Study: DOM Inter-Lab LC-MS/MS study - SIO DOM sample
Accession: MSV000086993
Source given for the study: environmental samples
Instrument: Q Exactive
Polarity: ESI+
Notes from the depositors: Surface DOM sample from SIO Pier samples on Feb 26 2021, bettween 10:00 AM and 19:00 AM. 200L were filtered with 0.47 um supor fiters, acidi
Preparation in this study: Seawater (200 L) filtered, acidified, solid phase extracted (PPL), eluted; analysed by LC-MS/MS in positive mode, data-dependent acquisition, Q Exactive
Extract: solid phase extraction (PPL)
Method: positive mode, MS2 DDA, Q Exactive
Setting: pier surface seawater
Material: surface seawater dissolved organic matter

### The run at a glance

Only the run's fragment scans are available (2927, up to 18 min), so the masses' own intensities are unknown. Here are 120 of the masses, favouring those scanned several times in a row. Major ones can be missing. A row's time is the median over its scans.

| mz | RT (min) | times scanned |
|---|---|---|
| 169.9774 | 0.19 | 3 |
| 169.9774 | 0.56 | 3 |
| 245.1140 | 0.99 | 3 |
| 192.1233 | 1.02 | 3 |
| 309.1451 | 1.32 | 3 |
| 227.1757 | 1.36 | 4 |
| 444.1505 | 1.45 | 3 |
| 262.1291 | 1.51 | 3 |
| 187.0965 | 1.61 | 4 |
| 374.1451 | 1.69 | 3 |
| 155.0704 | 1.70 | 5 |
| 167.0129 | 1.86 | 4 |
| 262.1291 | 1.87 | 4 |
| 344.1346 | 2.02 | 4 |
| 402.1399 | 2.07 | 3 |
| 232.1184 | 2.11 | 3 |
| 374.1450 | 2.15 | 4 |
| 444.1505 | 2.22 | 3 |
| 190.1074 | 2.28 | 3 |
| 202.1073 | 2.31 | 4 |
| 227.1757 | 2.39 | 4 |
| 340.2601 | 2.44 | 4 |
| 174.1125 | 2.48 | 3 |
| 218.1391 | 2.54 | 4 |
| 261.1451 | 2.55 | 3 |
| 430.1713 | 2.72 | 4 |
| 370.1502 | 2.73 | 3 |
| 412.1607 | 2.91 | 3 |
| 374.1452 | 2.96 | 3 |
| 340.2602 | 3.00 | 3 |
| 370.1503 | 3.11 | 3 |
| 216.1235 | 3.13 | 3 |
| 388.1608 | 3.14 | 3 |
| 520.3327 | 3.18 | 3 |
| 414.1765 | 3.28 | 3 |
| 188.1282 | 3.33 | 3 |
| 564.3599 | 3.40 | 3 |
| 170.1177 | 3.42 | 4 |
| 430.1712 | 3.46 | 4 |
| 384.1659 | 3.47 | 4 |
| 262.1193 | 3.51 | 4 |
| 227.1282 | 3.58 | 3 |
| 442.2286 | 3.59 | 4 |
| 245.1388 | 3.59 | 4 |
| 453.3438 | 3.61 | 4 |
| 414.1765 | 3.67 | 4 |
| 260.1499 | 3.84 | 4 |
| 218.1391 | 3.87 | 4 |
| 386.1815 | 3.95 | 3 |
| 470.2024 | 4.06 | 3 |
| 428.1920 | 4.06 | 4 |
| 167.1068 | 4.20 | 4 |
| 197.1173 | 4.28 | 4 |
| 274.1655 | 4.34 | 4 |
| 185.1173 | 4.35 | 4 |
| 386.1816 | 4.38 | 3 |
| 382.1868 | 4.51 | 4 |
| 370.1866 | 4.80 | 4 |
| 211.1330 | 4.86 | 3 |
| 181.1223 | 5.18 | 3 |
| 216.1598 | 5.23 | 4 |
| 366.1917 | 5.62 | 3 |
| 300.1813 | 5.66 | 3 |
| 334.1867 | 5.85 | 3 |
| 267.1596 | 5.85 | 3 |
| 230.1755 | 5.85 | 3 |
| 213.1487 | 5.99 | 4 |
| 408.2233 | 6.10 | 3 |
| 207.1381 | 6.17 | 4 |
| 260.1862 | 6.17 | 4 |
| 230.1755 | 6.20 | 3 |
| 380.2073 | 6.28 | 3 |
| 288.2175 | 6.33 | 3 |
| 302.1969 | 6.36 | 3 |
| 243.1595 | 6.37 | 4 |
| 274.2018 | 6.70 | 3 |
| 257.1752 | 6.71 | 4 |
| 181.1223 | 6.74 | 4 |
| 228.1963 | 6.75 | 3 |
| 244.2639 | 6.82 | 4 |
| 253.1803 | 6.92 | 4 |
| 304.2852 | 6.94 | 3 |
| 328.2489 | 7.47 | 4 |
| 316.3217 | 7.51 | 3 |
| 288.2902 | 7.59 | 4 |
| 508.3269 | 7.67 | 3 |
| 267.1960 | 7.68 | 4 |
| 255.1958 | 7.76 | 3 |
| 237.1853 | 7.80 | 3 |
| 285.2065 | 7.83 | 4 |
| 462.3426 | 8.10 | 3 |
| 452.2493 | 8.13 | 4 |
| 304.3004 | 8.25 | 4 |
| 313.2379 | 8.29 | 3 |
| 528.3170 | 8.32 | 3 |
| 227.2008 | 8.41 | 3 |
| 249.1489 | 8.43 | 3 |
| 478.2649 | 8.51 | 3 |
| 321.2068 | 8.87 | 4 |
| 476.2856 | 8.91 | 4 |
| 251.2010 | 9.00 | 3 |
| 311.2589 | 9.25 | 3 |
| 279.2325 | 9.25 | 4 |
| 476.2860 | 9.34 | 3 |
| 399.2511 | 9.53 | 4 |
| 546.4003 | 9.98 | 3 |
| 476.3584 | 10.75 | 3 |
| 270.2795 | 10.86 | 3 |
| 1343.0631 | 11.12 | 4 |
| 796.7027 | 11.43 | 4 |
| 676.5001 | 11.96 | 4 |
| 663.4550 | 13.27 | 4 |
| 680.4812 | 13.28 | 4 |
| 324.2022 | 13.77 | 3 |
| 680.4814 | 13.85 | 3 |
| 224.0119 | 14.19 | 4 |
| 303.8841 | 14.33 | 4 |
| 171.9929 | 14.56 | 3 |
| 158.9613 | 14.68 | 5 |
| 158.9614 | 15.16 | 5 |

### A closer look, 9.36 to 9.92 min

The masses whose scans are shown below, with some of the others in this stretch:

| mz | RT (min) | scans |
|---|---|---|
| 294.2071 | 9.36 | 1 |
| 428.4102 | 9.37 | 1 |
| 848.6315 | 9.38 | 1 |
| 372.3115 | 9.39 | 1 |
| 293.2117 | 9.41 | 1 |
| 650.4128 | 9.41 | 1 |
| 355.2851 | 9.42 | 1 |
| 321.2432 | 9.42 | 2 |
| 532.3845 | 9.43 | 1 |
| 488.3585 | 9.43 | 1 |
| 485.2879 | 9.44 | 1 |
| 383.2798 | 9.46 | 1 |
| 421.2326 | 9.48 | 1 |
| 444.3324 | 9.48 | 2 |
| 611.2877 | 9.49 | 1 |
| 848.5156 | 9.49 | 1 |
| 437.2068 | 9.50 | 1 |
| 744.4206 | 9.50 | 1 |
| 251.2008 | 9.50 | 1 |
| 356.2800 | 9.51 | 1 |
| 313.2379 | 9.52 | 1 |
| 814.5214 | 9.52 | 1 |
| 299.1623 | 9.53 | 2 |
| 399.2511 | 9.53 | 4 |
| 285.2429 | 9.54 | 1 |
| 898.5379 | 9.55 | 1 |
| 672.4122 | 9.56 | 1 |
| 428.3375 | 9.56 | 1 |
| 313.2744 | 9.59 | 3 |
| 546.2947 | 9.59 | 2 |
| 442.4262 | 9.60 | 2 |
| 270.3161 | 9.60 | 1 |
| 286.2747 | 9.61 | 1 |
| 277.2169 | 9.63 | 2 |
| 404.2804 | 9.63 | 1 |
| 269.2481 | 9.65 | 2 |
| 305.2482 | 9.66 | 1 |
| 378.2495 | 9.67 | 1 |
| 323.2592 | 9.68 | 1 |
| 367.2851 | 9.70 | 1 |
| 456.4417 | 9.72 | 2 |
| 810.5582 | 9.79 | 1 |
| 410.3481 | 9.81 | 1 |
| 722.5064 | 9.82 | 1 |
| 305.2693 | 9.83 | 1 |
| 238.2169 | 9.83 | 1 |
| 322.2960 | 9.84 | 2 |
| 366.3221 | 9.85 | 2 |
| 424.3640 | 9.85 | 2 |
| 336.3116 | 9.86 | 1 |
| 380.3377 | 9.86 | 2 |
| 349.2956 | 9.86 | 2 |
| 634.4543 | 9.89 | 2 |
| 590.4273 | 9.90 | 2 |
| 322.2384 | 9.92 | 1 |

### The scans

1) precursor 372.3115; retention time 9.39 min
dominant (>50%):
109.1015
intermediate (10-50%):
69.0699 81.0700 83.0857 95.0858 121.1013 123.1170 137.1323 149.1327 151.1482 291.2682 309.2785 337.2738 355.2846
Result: C21H42NO4+; most likely C21H38O4 as [M+NH4]+. No structure assigned.
Assigned peaks:
- 355.2846 C21H39O4+
- 337.2738 C21H37O3+
- 309.2785 C20H37O2+
- 291.2682 C20H35O+
- 151.1482 C11H19+
- 149.1327 C11H17+
- 137.1323 C10H17+
- 123.1170 C9H15+
- 109.1015 C8H13+
- 95.0858 C7H11+
- 83.0857 C6H11+
- 81.0700 C6H9+
- 69.0699 C5H9+

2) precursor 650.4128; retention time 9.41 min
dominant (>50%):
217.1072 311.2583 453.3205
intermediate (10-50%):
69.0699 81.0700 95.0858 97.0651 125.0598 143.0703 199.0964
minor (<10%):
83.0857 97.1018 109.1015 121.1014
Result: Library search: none. Tentative formulas, best first: C32H60NO12+, score 0.63. If right, neutral C32H56O12, [M+NH4]+. Under C32H60NO12+: fragment formulas: 453.3205 C26H45O6+, 311.2583 C19H35O3+, 217.1072 C10H17O5+, 199.0964 C10H15O4+, 143.0703 C7H11O3+, 125.0598 C7H9O2+, 109.1015 C8H13+, 97.1018 C7H13+, 97.0651 C6H9O+, 95.0858 C7H11+, 83.0857 C6H11+, 81.0700 C6H9+, 69.0699 C5H9+.

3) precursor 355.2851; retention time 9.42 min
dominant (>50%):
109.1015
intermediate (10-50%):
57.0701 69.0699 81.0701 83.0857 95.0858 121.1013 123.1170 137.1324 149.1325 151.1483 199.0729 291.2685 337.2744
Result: Appears at about the same time as scan 1, and together they fit one molecule, C21H38O4, as [M+NH4]+ there and [M+H]+ here. The ion is then C21H39O4+.
Assigned peaks:
- 337.2744 C21H37O3+
- 291.2685 C20H35O+
- 151.1483 C11H19+
- 149.1325 C11H17+
- 137.1324 C10H17+
- 123.1170 C9H15+
- 109.1015 C8H13+
- 95.0858 C7H11+
- 83.0857 C6H11+
- 81.0701 C6H9+
- 69.0699 C5H9+
- 57.0701 C4H9+

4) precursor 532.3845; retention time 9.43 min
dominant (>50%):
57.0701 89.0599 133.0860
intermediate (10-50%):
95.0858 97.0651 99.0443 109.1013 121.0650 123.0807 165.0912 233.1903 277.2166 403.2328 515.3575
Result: The ion is C28H54NO8+.
Assigned peaks:
- 515.3575 C28H51O8+
- 403.2328 C20H35O8+
- 277.2166 C18H29O2+
- 233.1903 C16H25O+
- 165.0912 C10H13O2+
- 121.0650 C8H9O+
- 109.1013 C8H13+
- 99.0443 C5H7O2+
- 97.0651 C6H9O+
- 95.0858 C7H11+
- 57.0701 C4H9+
Ranked candidates for C28H50O8 [M+NH4]+:
- CCCCCCCCc1ccc(OCCOCCOCCOCCOCCOCCOCCO)cc1 (0.14)
- CC(C)(C)CC(C)(C)c1ccc(OCCOCCOCCOCCOCCOCCOCCO)cc1 (0.13)
- not listed (0.73)

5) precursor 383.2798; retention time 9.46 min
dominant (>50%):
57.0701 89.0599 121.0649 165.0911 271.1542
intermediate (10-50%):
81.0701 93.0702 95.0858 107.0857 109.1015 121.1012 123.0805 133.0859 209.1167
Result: The ion is C22H39O5+.
Assigned peaks:
- 271.1542 C14H23O5+
- 209.1167 C12H17O3+
- 165.0911 C10H13O2+
- 121.0649 C8H9O+
- 109.1015 C8H13+
- 107.0857 C8H11+
- 95.0858 C7H11+
- 93.0702 C7H9+
- 81.0701 C6H9+
- 57.0701 C4H9+

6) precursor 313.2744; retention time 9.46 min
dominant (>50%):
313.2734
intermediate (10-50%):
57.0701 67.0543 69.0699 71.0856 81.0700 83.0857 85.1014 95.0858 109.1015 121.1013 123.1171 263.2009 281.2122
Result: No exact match. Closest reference: FA 18:1 ([M+H]+ 283.2632), shifted by +30.0106 (+CH2O). So [M+H]+ of C19H36O3. Treat the relationship as a lead only.
Assigned peaks:
- 313.2734 C19H37O3+ precursor
- 123.1171 C9H15+
- 109.1015 C8H13+
- 95.0858 C7H11+
- 85.1014 C6H13+
- 83.0857 C6H11+
- 81.0700 C6H9+
- 71.0856 C5H11+
- 69.0699 C5H9+
- 67.0543 C5H7+
- 57.0701 C4H9+

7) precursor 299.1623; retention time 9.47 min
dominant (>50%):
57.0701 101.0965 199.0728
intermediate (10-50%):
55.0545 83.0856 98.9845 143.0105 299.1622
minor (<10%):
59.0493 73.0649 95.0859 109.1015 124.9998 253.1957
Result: [M+H]+ of Bis(2-butoxyethyl) hydrogen phosphate (C12H27O6P); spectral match. CCCCOCCOP(=O)(O)OCCOCCCC Isomers are not excluded.
Assigned peaks:
- 299.1622 C12H28O6P+ precursor
- 199.0728 C6H16O5P+ from *OP(=O)(O)OCCOCCCC
- 143.0105 C2H8O5P+
- 101.0965 C6H13O+ from *CCOCCCC
- 98.9845 H4O4P+
- 83.0856 C6H11+
- 59.0493 C3H7O+
- 57.0701 C4H9+ from *CCCC
- 55.0545 C4H7+

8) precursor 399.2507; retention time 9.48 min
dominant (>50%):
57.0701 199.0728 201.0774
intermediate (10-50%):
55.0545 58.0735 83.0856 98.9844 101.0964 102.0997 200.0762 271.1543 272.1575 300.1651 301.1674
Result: [M+H]+ of C18H39O7P; best candidate, uncertain: Tri(butoxyethyl)phosphate, CCCCOCCOP(=O)(OCCOCCCC)OCCOCCCC. Likely class: Organic phosphoric acids and derivatives.
Assigned peaks:
- 199.0728 C6H16O5P+
- 101.0964 C6H13O+
- 98.9844 H4O4P+
- 83.0856 C6H11+
- 57.0701 C4H9+
- 55.0545 C4H7+
Ranked candidates for C18H39O7P [M+H]+:
- Tri(butoxyethyl)phosphate, CCCCOCCOP(=O)(OCCOCCCC)OCCOCCCC (0.61)
- tris[2-(2-methylpropoxy)ethyl] phosphate, CC(C)COCCOP(=O)(OCCOCC(C)C)OCCOCC(C)C (0.04)
- not listed (0.35)

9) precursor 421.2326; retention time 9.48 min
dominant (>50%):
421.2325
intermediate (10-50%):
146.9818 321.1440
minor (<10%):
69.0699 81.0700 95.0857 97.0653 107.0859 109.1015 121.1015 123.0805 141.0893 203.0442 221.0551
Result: Comes out with scan 8, and together they fit one molecule, C18H39O7P, as [M+H]+ there and [M+Na]+ here. The ion is then C18H39NaO7P+.
Assigned peaks:
- 421.2325 C18H39NaO7P+ precursor
- 321.1440 C12H27NaO6P+
- 221.0551 C6H15NaO5P+
- 203.0442 C6H13NaO4P+
- 146.9818 C2H5NaO4P+
- 141.0893 C6H14NaO2+
- 109.1015 C8H13+
- 107.0859 C8H11+
- 97.0653 C6H9O+
- 95.0857 C7H11+
- 81.0700 C6H9+
- 69.0699 C5H9+
Ranked candidates for C18H39O7P [M+Na]+:
- Tri(butoxyethyl)phosphate, CCCCOCCOP(=O)(OCCOCCCC)OCCOCCCC (0.16)
- not listed (0.84)

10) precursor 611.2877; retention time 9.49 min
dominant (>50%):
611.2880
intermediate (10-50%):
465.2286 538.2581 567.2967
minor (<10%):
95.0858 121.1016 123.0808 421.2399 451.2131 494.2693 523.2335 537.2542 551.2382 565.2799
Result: C35H39N4O6+; most likely C35H38N4O6 as [M+H]+. No structure assigned.
Assigned peaks:
- 611.2880 C35H39N4O6+ precursor
- 567.2967 C34H39N4O4+
- 565.2799 C34H37N4O4+
- 538.2581 C34H36NO5+
- 523.2335 C31H31N4O4+
- 494.2693 C33H36NO3+
- 465.2286 C29H29N4O2+
- 421.2399 C28H29N4+
- 95.0858 C7H11+

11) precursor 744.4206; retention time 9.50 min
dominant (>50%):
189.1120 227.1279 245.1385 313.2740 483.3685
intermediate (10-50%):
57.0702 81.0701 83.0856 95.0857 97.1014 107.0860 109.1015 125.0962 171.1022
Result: A weak lead: SQDG 25:1;O2, C34H62O14S, [M+NH4]+.
Assigned peaks:
- 483.3685 C28H51O6+
- 313.2740 C19H37O3+
- 245.1385 C12H21O5+
- 227.1279 C12H19O4+
- 189.1120 C9H17O4+
- 171.1022 C9H15O3+
- 125.0962 C8H13O+
- 109.1015 C8H13+
- 107.0860 C8H11+
- 97.1014 C7H13+
- 95.0857 C7H11+
- 83.0856 C6H11+
- 81.0701 C6H9+
- 57.0702 C4H9+

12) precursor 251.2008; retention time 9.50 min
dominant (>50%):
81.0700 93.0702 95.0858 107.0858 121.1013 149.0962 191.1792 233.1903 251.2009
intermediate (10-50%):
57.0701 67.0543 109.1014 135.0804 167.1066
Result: C16H27O2+; most likely C16H26O2 as [M+H]+. No structure assigned.
Assigned peaks:
- 251.2009 C16H27O2+ precursor
- 233.1903 C16H25O+
- 191.1792 C14H23+
- 167.1066 C10H15O2+
- 149.0962 C10H13O+
- 135.0804 C9H11O+
- 109.1014 C8H13+
- 107.0858 C8H11+
- 95.0858 C7H11+
- 93.0702 C7H9+
- 81.0700 C6H9+
- 67.0543 C5H7+
- 57.0701 C4H9+

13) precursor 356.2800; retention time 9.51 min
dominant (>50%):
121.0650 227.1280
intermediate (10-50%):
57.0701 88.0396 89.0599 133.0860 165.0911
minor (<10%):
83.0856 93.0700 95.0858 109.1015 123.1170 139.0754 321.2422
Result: The ion is C20H38NO4+.
Assigned peaks:
- 321.2422 C20H33O3+
- 227.1280 C12H19O4+
- 165.0911 C10H13O2+
- 139.0754 C8H11O2+
- 123.1170 C9H15+
- 121.0650 C8H9O+
- 109.1015 C8H13+
- 95.0858 C7H11+
- 93.0700 C7H9+
- 83.0856 C6H11+
- 57.0701 C4H9+

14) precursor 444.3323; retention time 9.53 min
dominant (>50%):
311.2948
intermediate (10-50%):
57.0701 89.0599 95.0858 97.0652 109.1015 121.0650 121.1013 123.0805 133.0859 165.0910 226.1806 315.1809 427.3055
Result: The ion is C24H46NO6+.
Assigned peaks:
- 427.3055 C24H43O6+
- 315.1809 C16H27O6+
- 311.2948 C20H39O2+
- 226.1806 C13H24NO2+
- 165.0910 C10H13O2+
- 121.0650 C8H9O+
- 109.1015 C8H13+
- 97.0652 C6H9O+
- 95.0858 C7H11+
- 57.0701 C4H9+

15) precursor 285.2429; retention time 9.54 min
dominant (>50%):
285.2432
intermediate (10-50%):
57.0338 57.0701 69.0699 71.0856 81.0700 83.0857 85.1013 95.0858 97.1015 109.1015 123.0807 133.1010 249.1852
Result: The ion is C17H33O3+.
Assigned peaks:
- 285.2432 C17H33O3+ precursor
- 133.1010 C10H13+
- 109.1015 C8H13+
- 97.1015 C7H13+
- 95.0858 C7H11+
- 85.1013 C6H13+
- 83.0857 C6H11+
- 81.0700 C6H9+
- 71.0856 C5H11+
- 69.0699 C5H9+
- 57.0701 C4H9+
- 57.0338 C3H5O+

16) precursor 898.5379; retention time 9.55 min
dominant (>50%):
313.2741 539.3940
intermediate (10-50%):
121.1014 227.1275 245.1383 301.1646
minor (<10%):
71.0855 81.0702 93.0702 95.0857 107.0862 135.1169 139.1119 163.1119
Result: C43H80NO18+; most likely C43H76O18 as [M+NH4]+. No structure assigned.
Assigned peaks:
- 539.3940 C31H55O7+
- 313.2741 C19H37O3+
- 301.1646 C15H25O6+
- 245.1383 C12H21O5+
- 227.1275 C12H19O4+
- 163.1119 C11H15O+
- 139.1119 C9H15O+
- 135.1169 C10H15+
- 95.0857 C7H11+
- 93.0702 C7H9+
- 81.0702 C6H9+
- 71.0855 C5H11+

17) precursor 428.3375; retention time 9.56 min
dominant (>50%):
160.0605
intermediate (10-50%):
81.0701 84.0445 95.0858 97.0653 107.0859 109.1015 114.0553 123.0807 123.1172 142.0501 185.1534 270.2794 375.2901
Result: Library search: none. No confident formula. Low-mass fragments fit 142.0501 C6H8NO3+, 123.1172 C9H15+, 114.0553 C5H8NO2+, 109.1015 C8H13+, 107.0859 C8H11+, 97.0653 C6H9O+, 95.0858 C7H11+, 84.0445 C4H6NO+, 81.0701 C6H9+. Often a marker: 84.0445 (glutamate or glutamine fragment); isomers are possible.

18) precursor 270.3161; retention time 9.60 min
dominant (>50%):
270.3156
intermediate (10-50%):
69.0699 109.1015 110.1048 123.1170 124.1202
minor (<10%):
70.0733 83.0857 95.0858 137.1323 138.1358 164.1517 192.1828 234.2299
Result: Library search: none. No confident formula. Low-mass fragments fit 69.0699 C5H9+.

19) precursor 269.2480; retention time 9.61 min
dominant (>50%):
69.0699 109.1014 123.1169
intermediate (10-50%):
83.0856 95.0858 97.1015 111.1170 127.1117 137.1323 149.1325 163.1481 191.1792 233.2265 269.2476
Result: The ion is C17H33O2+.
Assigned peaks:
- 269.2476 C17H33O2+ precursor
- 233.2265 C17H29+
- 191.1792 C14H23+
- 137.1323 C10H17+
- 127.1117 C8H15O+
- 123.1169 C9H15+
- 111.1170 C8H15+
- 109.1014 C8H13+
- 97.1015 C7H13+
- 95.0858 C7H11+
- 83.0856 C6H11+
- 69.0699 C5H9+

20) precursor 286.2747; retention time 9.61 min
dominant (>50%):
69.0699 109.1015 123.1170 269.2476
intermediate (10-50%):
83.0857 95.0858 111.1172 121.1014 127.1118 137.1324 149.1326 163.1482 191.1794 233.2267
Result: C17H36NO2+; most likely C17H32O2 as [M+NH4]+. No structure assigned.
Assigned peaks:
- 269.2476 C17H33O2+
- 233.2267 C17H29+
- 191.1794 C14H23+
- 149.1326 C11H17+
- 137.1324 C10H17+
- 127.1118 C8H15O+
- 123.1170 C9H15+
- 111.1172 C8H15+
- 109.1015 C8H13+
- 95.0858 C7H11+
- 83.0857 C6H11+
- 69.0699 C5H9+

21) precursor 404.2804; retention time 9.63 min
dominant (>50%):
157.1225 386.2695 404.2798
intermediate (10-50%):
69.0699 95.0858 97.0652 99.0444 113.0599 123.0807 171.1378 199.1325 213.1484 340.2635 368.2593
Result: The ion is C24H38NO4+.
Assigned peaks:
- 404.2798 C24H38NO4+ precursor
- 386.2695 C24H36NO3+
- 368.2593 C24H34NO2+
- 340.2635 C23H34NO+
- 213.1484 C12H21O3+
- 199.1325 C11H19O3+
- 171.1378 C10H19O2+
- 157.1225 C9H17O2+
- 113.0599 C6H9O2+
- 99.0444 C5H7O2+
- 97.0652 C6H9O+
- 95.0858 C7H11+
- 69.0699 C5H9+

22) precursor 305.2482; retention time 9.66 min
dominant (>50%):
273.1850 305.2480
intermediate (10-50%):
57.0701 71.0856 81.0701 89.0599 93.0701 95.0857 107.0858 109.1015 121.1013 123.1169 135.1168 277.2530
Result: The ion is C20H33O2+.
Assigned peaks:
- 305.2480 C20H33O2+ precursor
- 277.2530 C19H33O+
- 135.1168 C10H15+
- 123.1169 C9H15+
- 109.1015 C8H13+
- 107.0858 C8H11+
- 95.0857 C7H11+
- 93.0701 C7H9+
- 81.0701 C6H9+
- 71.0856 C5H11+
- 57.0701 C4H9+

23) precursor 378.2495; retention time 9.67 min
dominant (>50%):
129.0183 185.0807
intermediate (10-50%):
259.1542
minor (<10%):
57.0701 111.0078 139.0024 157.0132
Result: [M+NH4]+ of Tributyl citrate (C18H32O7); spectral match. CCCCOC(=O)CC(O)(CC(=O)OCCCC)C(=O)OCCCC Regioisomers cannot be ruled out by MS2.
Assigned peaks:
- 259.1542 C13H23O5+
- 185.0807 C9H13O4+
- 157.0132 C6H5O5+
- 129.0183 C5H5O4+
- 111.0078 C5H3O3+
- 57.0701 C4H9+ from *CCCC

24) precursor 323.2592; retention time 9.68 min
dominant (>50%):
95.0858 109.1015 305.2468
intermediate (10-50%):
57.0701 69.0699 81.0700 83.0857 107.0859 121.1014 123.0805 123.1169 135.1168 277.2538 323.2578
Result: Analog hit: Prostaglandin A1 | CCCCCC(O)C=CC1C=CC(=O)C1CCCCCCC(=O)O | [M+H-H2O]+ | delta +4.0313 | +H4. Ion formula C20H35O3+. Treat the relationship as a lead only.
Assigned peaks:
- 323.2578 C20H35O3+ precursor
- 305.2468 C20H33O2+
- 277.2538 C19H33O+
- 135.1168 C10H15+
- 123.1169 C9H15+
- 109.1015 C8H13+
- 107.0859 C8H11+
- 95.0858 C7H11+
- 83.0857 C6H11+
- 81.0700 C6H9+
- 69.0699 C5H9+
- 57.0701 C4H9+

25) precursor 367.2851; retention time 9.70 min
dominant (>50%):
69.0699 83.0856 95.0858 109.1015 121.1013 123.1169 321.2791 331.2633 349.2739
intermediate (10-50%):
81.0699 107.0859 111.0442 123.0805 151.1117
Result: The ion is C22H39O4+.
Assigned peaks:
- 349.2739 C22H37O3+
- 331.2633 C22H35O2+
- 321.2791 C21H37O2+
- 151.1117 C10H15O+
- 123.1169 C9H15+
- 111.0442 C6H7O2+
- 109.1015 C8H13+
- 107.0859 C8H11+
- 95.0858 C7H11+
- 83.0856 C6H11+
- 81.0699 C6H9+
- 69.0699 C5H9+

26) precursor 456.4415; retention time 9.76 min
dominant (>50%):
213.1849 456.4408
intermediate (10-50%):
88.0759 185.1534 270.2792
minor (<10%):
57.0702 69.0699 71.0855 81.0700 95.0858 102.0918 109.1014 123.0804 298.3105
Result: Best ion formula, uncertain: C28H58NO3+.
Assigned peaks:
- 456.4408 C28H58NO3+ precursor
- 298.3105 C19H40NO+
- 270.2792 C17H36NO+
- 213.1849 C13H25O2+
- 185.1534 C11H21O2+
- 109.1014 C8H13+
- 95.0858 C7H11+
- 81.0700 C6H9+
- 71.0855 C5H11+
- 69.0699 C5H9+
- 57.0702 C4H9+

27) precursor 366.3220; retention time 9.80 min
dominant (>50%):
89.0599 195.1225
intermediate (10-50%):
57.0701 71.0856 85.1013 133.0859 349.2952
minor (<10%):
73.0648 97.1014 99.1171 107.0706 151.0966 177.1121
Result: C19H44NO5+; most likely C19H40O5 as [M+NH4]+. No structure assigned.
Assigned peaks:
- 349.2952 C19H41O5+
- 195.1225 C8H19O5+
- 151.0966 C6H15O4+
- 107.0706 C4H11O3+
- 85.1013 C6H13+
- 71.0856 C5H11+
- 57.0701 C4H9+
Ranked candidates for C19H40O5 [M+NH4]+:
- 2-[2-[2-(2-undecoxyethoxy)ethoxy]ethoxy]ethanol, CCCCCCCCCCCOCCOCCOCCOCCO (0.49)
- not listed (0.51)

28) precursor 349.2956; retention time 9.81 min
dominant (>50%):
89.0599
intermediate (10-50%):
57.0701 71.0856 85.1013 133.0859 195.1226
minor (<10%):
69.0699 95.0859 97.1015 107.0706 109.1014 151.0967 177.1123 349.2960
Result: Appears at about the same time as scan 27, and together they fit one molecule, C19H40O5, as [M+NH4]+ there and [M+H]+ here. So this ion is probably C19H41O5+.
Assigned peaks:
- 349.2960 C19H41O5+ precursor
- 195.1226 C8H19O5+
- 151.0967 C6H15O4+
- 109.1014 C8H13+
- 107.0706 C4H11O3+
- 95.0859 C7H11+
- 85.1013 C6H13+
- 71.0856 C5H11+
- 57.0701 C4H9+

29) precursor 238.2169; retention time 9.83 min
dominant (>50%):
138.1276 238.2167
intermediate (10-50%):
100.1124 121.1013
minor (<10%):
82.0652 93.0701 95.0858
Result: C15H28NO+; most likely C15H27NO as [M+H]+. No structure assigned.
Assigned peaks:
- 238.2167 C15H28NO+ precursor
- 138.1276 C9H16N+
- 100.1124 C6H14N+

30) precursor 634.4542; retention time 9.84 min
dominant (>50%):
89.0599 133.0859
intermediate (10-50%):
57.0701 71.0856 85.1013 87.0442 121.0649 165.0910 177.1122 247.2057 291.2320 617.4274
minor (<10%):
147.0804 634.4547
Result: [M+NH4]+ of Nonoxynol-9 (C33H60O10); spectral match. CCCCCCCCCc1ccc(OCCOCCOCCOCCOCCOCCOCCOCCOCCO)cc1.
Assigned peaks:
- 634.4547 C33H64NO10+ precursor
- 617.4274 C33H61O10+
- 291.2320 C19H31O2+ from *CCOCCOc1ccc(CCCCCCCCC)cc1
- 247.2057 C17H27O+ from *CCOc1ccc(CCCCCCCCC)cc1
- 177.1122 C8H17O4+ from *CCOCCOCCOCCO
- 165.0910 C10H13O2+
- 147.0804 C10H11O+
- 133.0859 C6H13O3+ from *CCOCCOCCO
- 121.0649 C8H9O+
- 89.0599 C4H9O2+ from *CCOCCO
- 87.0442 C4H7O2+
- 85.1013 C6H13+ from *CCCCCC
- 71.0856 C5H11+ from *CCCCC
- 57.0701 C4H9+ from *CCCC

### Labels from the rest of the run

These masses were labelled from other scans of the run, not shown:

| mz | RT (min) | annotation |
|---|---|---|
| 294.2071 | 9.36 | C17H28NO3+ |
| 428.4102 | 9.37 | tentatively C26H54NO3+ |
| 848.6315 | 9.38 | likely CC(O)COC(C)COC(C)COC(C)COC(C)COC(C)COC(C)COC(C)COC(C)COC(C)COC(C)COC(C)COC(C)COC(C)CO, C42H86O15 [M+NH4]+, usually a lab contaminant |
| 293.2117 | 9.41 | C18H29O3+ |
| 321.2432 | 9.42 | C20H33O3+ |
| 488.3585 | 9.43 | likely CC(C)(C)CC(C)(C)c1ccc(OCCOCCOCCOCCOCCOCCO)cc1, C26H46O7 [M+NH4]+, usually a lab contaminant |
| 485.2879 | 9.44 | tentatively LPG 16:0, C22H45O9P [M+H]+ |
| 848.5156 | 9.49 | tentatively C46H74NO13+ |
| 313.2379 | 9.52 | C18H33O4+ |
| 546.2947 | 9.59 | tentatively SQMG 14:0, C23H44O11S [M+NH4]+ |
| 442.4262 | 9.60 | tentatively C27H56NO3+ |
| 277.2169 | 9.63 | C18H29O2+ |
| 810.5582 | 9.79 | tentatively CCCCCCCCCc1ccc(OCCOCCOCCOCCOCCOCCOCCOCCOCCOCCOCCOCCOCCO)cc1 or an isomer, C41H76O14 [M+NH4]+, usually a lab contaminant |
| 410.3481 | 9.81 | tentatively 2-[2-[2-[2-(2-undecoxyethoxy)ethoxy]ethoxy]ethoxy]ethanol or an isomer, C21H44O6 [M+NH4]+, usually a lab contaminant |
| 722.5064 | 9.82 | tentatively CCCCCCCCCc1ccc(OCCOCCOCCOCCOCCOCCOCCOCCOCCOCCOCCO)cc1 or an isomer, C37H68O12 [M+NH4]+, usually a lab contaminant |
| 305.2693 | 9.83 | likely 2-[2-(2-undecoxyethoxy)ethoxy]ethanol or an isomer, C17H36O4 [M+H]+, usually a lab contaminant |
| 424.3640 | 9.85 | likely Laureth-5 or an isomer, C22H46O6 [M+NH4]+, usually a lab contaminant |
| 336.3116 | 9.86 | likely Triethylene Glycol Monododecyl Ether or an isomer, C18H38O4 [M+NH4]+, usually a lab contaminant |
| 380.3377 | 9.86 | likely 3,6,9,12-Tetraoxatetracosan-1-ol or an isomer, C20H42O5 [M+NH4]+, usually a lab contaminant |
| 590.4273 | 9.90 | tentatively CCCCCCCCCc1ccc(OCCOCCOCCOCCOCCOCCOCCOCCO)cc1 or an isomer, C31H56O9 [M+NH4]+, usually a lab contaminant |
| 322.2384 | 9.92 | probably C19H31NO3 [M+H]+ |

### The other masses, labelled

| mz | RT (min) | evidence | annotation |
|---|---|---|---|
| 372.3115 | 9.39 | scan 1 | probably C21H38O4 [M+NH4]+ |
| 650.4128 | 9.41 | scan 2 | unlabelled |
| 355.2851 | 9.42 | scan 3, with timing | probably [M+H]+ of the molecule that gives 372.3115 (C21H38O4) |
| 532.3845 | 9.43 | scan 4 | C28H54NO8+ |
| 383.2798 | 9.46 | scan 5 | C22H39O5+ |
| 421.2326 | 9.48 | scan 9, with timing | probably [M+Na]+ of the molecule that gives 399.2511 (tentatively Tri(butoxyethyl)phosphate), usually a lab contaminant |
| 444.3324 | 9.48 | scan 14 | C24H46NO6+ |
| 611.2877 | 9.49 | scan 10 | probably C35H38N4O6 [M+H]+ |
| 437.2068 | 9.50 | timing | probably [M+K]+ of the molecule that gives 399.2511 (tentatively Tri(butoxyethyl)phosphate), usually a lab contaminant |
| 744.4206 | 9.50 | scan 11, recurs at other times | tentatively SQDG 25:1;O2, C34H62O14S [M+NH4]+ (perhaps background, or a peak's tail) |
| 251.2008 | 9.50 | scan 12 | probably C16H26O2 [M+H]+ |
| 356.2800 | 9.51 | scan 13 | C20H38NO4+ |
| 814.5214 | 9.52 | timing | probably [2M+NH4]+ of the molecule that gives 399.2511 (tentatively Tri(butoxyethyl)phosphate), usually a lab contaminant |
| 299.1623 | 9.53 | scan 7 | putatively Bis(2-butoxyethyl) hydrogen phosphate, C12H27O6P [M+H]+, usually a lab contaminant |
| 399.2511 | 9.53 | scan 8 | tentatively Tri(butoxyethyl)phosphate, C18H39O7P [M+H]+, usually a lab contaminant |
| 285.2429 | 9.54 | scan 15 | C17H33O3+ |
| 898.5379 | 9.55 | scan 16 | probably C43H76O18 [M+NH4]+ |
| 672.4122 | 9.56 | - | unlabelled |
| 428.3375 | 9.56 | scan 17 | unlabelled |
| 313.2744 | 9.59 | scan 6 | probably C19H36O3 [M+H]+ |
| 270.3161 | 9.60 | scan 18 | unlabelled |
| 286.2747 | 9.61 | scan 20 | probably C17H32O2 [M+NH4]+ |
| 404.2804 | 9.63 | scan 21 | C24H38NO4+ |
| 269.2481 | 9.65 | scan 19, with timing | probably [M+H]+ of the molecule that gives 286.2747 (C17H32O2) |
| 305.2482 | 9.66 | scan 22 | C20H33O2+ |
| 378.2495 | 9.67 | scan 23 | putatively Tributyl citrate, C18H32O7 [M+NH4]+, usually a lab contaminant |
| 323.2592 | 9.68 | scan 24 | C20H35O3+ |
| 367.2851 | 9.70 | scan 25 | C22H39O4+ |
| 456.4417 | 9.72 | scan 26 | tentatively C28H58NO3+ |
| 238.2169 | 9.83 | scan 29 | probably C15H27NO [M+H]+ |
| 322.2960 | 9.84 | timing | probably [M+NH4]+ of the molecule that gives 305.2693 (likely 2-[2-(2-undecoxyethoxy)ethoxy]ethanol or an isomer), usually a lab contaminant |
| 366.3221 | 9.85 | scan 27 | probably C19H40O5 [M+NH4]+ |
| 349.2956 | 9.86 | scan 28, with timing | probably [M+H]+ of the molecule that gives 366.3221 (C19H40O5) |
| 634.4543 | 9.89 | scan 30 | putatively Nonoxynol-9, C33H60O10 [M+NH4]+, usually a lab contaminant |

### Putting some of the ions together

- At 9.39 min, 2 masses probably come from one molecule, C21H38O4: 372.3115 [M+NH4]+ and 355.2851 [M+H]+.
- At 9.53 min, 4 masses probably come from one molecule, tentatively Tri(butoxyethyl)phosphate (C18H39O7P), usually a lab contaminant: 399.2511 [M+H]+, 421.2326 [M+Na]+, 437.2068 [M+K]+ and 814.5214 [2M+NH4]+.
- At 9.61 min, 2 masses probably come from one molecule, C17H32O2: 286.2747 [M+NH4]+ and 269.2481 [M+H]+.
- At 9.83 min, 2 masses probably come from one molecule, likely 2-[2-(2-undecoxyethoxy)ethoxy]ethanol or an isomer (C17H36O4), usually a lab contaminant: 305.2693 [M+H]+ and 322.2960 [M+NH4]+.
- At 9.85 min, 2 masses probably come from one molecule, C19H40O5: 366.3221 [M+NH4]+ and 349.2956 [M+H]+.